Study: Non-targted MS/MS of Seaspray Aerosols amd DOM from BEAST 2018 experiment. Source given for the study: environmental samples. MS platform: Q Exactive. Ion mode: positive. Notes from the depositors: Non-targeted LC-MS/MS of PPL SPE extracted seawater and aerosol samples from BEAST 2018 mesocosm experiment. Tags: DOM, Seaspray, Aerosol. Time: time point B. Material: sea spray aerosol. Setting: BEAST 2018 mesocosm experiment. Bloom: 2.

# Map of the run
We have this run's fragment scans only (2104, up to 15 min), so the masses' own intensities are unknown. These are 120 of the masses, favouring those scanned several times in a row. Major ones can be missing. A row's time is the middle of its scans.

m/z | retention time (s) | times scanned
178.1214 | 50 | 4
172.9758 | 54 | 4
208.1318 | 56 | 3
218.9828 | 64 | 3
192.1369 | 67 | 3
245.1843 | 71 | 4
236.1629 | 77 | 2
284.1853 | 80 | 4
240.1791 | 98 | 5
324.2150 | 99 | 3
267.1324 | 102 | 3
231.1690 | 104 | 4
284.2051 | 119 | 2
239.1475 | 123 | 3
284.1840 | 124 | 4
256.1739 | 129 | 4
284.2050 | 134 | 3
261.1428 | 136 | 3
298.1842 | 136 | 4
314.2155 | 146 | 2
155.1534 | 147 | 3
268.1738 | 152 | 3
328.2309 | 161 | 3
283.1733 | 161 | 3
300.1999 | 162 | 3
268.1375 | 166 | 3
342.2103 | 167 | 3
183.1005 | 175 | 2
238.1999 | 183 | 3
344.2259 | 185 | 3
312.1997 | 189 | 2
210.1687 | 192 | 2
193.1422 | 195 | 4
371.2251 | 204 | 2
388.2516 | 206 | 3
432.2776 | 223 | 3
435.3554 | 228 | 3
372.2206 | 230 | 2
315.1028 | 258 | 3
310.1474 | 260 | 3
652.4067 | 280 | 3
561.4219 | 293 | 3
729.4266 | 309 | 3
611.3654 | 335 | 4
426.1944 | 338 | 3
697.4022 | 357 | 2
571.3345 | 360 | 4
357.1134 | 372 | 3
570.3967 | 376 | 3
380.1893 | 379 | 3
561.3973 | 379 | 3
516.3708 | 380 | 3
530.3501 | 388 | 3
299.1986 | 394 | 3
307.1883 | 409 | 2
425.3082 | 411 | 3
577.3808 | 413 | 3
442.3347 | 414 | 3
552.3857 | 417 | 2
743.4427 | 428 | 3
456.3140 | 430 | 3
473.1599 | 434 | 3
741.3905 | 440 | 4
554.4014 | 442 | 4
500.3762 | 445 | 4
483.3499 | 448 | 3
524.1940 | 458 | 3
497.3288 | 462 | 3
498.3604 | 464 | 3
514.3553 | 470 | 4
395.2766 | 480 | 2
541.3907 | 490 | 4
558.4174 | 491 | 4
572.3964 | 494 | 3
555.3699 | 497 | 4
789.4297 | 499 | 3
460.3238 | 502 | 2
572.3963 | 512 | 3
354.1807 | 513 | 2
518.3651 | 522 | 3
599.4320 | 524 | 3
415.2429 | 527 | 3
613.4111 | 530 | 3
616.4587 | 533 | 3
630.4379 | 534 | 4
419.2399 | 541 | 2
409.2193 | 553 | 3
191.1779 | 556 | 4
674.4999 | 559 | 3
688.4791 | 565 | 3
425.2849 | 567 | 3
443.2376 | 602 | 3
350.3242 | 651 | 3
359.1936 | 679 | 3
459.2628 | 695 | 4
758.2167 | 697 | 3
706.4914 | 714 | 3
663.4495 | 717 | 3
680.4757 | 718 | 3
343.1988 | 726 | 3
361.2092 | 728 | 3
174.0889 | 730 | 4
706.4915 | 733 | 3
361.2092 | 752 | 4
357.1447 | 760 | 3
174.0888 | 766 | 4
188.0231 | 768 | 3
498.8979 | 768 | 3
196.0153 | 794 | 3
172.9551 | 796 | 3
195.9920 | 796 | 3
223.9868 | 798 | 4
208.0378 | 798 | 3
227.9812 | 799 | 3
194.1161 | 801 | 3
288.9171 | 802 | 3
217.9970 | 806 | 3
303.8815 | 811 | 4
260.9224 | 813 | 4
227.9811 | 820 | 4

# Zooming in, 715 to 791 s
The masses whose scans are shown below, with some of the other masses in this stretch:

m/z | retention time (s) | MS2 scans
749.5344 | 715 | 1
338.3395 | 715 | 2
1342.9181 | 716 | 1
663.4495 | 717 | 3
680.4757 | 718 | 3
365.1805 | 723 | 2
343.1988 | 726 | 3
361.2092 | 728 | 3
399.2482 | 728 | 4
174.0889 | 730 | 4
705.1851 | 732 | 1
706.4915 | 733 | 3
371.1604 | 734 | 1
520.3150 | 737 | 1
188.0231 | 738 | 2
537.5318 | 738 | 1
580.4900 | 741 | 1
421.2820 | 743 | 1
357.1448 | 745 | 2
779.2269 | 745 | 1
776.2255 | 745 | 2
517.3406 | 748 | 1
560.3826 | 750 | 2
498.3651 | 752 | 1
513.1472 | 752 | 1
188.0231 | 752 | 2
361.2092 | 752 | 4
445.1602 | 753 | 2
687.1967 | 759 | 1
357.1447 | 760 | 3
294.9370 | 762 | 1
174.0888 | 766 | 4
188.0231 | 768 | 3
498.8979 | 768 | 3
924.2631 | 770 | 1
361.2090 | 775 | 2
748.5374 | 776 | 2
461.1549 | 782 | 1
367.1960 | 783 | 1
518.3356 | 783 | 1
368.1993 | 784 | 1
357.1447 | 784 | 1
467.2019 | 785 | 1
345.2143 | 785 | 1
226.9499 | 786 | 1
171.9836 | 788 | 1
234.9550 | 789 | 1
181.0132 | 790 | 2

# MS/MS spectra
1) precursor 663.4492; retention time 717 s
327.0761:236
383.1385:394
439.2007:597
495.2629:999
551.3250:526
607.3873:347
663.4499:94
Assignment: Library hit: Tris(2,4-di-tert-butylphenyl)phosphate; C42H63O4P; [M+H]+; CC(C)(C)c1ccc(OP(=O)(Oc2ccc(C(C)(C)C)cc2C(C)(C)C)Oc2ccc(C(C)(C)C)cc2C(C)(C)C)c(C(C)(C)C)c1.
Assigned peaks: 383.1385: C22H24O4P+; 439.2007: C26H32O4P+; 495.2629: C30H40O4P+; 551.3250: C34H48O4P+; 607.3873: C38H56O4P+ (C4H8 lost); 663.4499: C42H64O4P+ precursor

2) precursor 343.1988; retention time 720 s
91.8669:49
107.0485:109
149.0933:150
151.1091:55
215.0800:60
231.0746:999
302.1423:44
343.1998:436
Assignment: The ion is C16H33NaO4P+. Another ion of the same compound would help confirm this. (p = 0.93).
Assigned peaks: 107.0485: C7H7O+; 149.0933: C8H14NaO+; 151.1091: C8H16NaO+; 215.0800: C8H17NaO3P+; 231.0746: C8H17NaO4P+; 343.1998: C16H33NaO4P+ precursor

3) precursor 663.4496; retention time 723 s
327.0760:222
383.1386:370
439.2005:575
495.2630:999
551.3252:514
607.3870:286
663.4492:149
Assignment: Tris(2,4-di-tert-butylphenyl)phosphate, C42H63O4P, [M+H]+, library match (level 2). SMILES c1(C(C)(C)C)cc(C(C)(C)C)ccc1OP(=O)(Oc1ccc(C(C)(C)C)cc1C(C)(C)C)Oc1ccc(C(C)(C)C)cc1C(C)(C)C.
Assigned peaks: 383.1386: C22H24O4P+; 439.2005: C26H32O4P+; 495.2630: C30H40O4P+; 551.3252: C34H48O4P+; 607.3870: C38H56O4P+ (C4H8 lost); 663.4492: C42H64O4P+ precursor

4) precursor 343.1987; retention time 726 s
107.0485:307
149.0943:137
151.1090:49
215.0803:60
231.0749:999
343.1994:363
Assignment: The ion is C16H33NaO4P+. Another ion of the same compound would help confirm this. (p = 0.94).
Assigned peaks: 107.0485: C7H7O+; 149.0943: C10H13O+; 151.1090: C8H16NaO+; 231.0749: C8H17NaO4P+; 343.1994: C16H33NaO4P+ precursor

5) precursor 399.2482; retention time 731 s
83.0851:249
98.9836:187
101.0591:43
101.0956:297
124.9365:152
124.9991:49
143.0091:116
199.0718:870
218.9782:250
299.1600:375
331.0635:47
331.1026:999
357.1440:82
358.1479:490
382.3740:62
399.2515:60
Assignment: The ion is C18H40O7P+. (p = 1.00).
Assigned peaks: 83.0851: C6H11+; 98.9836: H4O4P+; 101.0591: C5H9O2+; 101.0956: C6H13O+; 124.9991: C2H6O4P+; 143.0091: C2H8O5P+; 199.0718: C6H16O5P+; 299.1600: C12H28O6P+; 399.2515: C18H40O7P+ precursor

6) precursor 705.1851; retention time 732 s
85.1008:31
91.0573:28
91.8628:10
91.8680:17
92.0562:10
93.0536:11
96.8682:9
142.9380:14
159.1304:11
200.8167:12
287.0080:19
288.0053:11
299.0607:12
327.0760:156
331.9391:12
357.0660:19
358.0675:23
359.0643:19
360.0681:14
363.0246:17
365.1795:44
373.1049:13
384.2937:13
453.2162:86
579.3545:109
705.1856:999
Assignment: Fragments with one fitting formula: 93.0536 C3H9O3+, 85.1008 C6H13+.

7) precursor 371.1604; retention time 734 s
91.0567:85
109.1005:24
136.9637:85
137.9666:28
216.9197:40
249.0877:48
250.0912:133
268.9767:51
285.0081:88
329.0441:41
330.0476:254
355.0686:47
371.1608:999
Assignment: Likely siloxane background ion. This scan alone may not settle the call. (p = 0.93)

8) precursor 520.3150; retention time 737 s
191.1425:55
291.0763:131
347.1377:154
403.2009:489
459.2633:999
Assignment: Ranked ion formulas (unconfirmed): C29H47NO5P+ 0.45.

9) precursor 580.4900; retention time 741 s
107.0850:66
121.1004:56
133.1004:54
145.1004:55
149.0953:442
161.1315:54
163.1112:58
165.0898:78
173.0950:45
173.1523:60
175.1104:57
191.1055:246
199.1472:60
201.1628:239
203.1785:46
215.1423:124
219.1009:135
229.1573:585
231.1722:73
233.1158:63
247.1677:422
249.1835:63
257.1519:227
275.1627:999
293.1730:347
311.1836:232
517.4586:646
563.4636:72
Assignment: C35H66NO5+; most likely C35H62O5 as [M+NH4]+. No structure assigned. (p = 0.98).
Assigned peaks: 107.0850: C8H11+; 121.1004: C9H13+; 133.1004: C10H13+; 145.1004: C11H13+; 149.0953: C10H13O+; 161.1315: C12H17+; 163.1112: C11H15O+; 165.0898: C10H13O2+; 173.0950: C12H13O+; 173.1523: C10H21O2+; 175.1104: C12H15O+; 191.1055: C12H15O2+; 199.1472: C15H19+; 201.1628: C15H21+; 203.1785: C15H23+; 215.1423: C15H19O+; 219.1009: C13H15O3+; 229.1573: C16H21O+; 231.1722: C16H23O+; 233.1158: C14H17O3+; 247.1677: C16H23O2+; 249.1835: C16H25O2+; 257.1519: C17H21O2+; 275.1627: C17H23O3+; 293.1730: C17H25O4+; 311.1836: C17H27O5+; 517.4586: C34H61O3+ (CH5NO2 lost); 563.4636: C35H63O5+ (NH3 lost)

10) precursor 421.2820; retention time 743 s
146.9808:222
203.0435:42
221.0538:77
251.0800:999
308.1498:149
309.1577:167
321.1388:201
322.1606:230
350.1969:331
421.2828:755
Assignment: C27H37N2O2+; most likely C27H36N2O2 as [M+H]+. No structure assigned. (p = 0.93).
Assigned peaks: 251.0800: C15H11N2O2+; 308.1498: C19H20N2O2+•; 309.1577: C19H21N2O2+; 350.1969: C22H26N2O2+•; 421.2828: C27H37N2O2+ precursor
Chance of each structure for C27H36N2O2 [M+H]+: 0.14 CCCCCCCCNc1ccc(NCCCCC)c2c1C(=O)c1ccccc1C2=O (in silico); 0.06 1-(2-ethylhexylamino)-4-(pentylamino)anthracene-9,10-dione, CCCCCNc1ccc(NCC(CC)CCCC)c2c1C(=O)c1ccccc1C2=O; 0.04 CCCCC(CC)CNc1ccc(NCCC(C)C)c2c1C(=O)c1ccccc1C2=O; 0.76 none of these

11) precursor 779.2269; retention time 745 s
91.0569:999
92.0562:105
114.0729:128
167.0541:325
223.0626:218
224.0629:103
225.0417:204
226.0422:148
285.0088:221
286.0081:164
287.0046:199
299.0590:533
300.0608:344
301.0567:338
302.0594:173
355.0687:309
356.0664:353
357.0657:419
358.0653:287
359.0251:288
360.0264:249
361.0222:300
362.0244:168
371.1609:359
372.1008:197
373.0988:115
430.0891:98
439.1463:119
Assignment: Unknown.

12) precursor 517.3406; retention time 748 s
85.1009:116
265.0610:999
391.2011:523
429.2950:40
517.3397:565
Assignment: Best ion formula, uncertain: C31H50O4P+. (p = 0.88). Likely class: Organic phosphoric acids and derivatives.
Assigned peaks: 85.1009: C6H13+; 265.0610: C13H14O4P+; 391.2011: C22H32O4P+; 517.3397: C31H50O4P+ precursor

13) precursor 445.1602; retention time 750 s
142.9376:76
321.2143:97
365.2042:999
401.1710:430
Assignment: Precursor loses CO2 to 401.1710, SO3 to 365.2042. Ranked ion formulas (unconfirmed): C19H29N2O8S+ 0.16.

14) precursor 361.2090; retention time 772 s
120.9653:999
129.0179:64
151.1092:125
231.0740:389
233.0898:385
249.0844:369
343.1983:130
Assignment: C16H35NaO5P+; most likely C16H35O5P as [M+Na]+. No structure assigned. (p = 0.95). Likely class: Organic phosphoric acids and derivatives.
Assigned peaks: 151.1092: C8H16NaO+; 231.0740: C8H17NaO4P+; 233.0898: C8H19NaO4P+; 249.0844: C8H19NaO5P+; 343.1983: C16H33NaO4P+ (H2O lost)

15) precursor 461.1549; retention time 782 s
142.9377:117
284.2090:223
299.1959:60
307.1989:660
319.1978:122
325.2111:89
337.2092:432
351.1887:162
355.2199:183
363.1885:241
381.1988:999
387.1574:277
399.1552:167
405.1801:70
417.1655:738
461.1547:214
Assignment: Precursor loses CO2 to 417.1655, SO3 to 381.1988.

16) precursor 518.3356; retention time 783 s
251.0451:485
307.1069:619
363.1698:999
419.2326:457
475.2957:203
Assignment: Best ion formula, uncertain: C30H49NO4P+. (p = 0.70).
Assigned peaks: 251.0451: C12H12O4P+; 307.1069: C16H20O4P+; 363.1698: C20H28O4P+; 419.2326: C24H36O4P+ (C6H13N lost)

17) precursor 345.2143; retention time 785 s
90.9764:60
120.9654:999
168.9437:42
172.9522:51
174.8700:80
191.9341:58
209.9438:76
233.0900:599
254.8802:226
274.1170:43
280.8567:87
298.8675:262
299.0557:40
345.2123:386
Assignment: The ion is C16H35NaO4P+. Some main peaks are unassigned, so the spectrum may be mixed.

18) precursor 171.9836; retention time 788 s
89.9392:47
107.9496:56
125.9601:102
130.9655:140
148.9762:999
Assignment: Likely inorganic or metal-containing ion. (p = 0.80)

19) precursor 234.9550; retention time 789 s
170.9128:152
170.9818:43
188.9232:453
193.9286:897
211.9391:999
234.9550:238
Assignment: Likely inorganic or metal-containing ion. (p = 0.80)

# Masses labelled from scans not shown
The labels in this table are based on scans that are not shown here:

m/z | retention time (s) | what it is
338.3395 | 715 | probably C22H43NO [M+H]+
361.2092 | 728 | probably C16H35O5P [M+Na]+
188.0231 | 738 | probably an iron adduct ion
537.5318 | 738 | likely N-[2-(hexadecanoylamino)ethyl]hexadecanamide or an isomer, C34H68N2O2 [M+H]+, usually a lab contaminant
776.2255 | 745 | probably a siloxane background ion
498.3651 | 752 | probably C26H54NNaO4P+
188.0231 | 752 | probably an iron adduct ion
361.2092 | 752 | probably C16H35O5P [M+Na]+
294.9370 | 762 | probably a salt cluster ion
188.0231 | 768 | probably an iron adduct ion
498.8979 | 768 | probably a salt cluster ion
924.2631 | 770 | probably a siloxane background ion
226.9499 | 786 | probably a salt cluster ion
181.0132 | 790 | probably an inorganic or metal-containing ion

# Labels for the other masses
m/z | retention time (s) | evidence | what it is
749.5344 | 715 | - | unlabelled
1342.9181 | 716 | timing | probably [2M+NH4]+ of the molecule that gives 663.4495 (putatively Tris(2,4-di-tert-butylphenyl)phosphate), usually a lab contaminant
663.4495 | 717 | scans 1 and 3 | putatively Tris(2,4-di-tert-butylphenyl)phosphate, C42H63O4P [M+H]+, usually a lab contaminant
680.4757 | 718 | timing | probably [M+NH4]+ of the molecule that gives 663.4495 (putatively Tris(2,4-di-tert-butylphenyl)phosphate), usually a lab contaminant
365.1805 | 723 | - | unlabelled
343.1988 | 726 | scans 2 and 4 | probably C16H33NaO4P+
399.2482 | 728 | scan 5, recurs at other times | C18H40O7P+ (perhaps background, or a peak's tail)
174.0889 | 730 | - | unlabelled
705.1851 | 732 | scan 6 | unlabelled
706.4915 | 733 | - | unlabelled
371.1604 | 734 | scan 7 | probably a siloxane background ion
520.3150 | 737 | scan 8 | unlabelled
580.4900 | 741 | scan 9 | probably C35H62O5 [M+NH4]+
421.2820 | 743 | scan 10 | probably C27H36N2O2 [M+H]+
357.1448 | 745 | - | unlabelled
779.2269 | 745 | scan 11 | unlabelled
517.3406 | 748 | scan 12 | tentatively C31H50O4P+
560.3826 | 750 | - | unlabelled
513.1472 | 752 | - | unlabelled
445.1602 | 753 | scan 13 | unlabelled
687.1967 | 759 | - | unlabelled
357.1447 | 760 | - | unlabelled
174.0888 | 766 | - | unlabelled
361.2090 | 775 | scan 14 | probably C16H35O5P [M+Na]+
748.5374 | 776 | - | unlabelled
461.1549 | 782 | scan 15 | unlabelled
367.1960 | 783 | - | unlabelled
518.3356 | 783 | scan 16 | tentatively C30H49NO4P+
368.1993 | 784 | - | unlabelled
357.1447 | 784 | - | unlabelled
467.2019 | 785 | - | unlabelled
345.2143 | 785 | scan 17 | probably C16H35NaO4P+ (the spectrum may be mixed)
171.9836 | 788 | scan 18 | probably an inorganic or metal-containing ion
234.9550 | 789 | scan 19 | probably an inorganic or metal-containing ion

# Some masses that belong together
- At 717 s, 3 masses probably come from one molecule, putatively Tris(2,4-di-tert-butylphenyl)phosphate (C42H63O4P), usually a lab contaminant: 663.4495 [M+H]+, 680.4757 [M+NH4]+ and 1342.9181 [2M+NH4]+.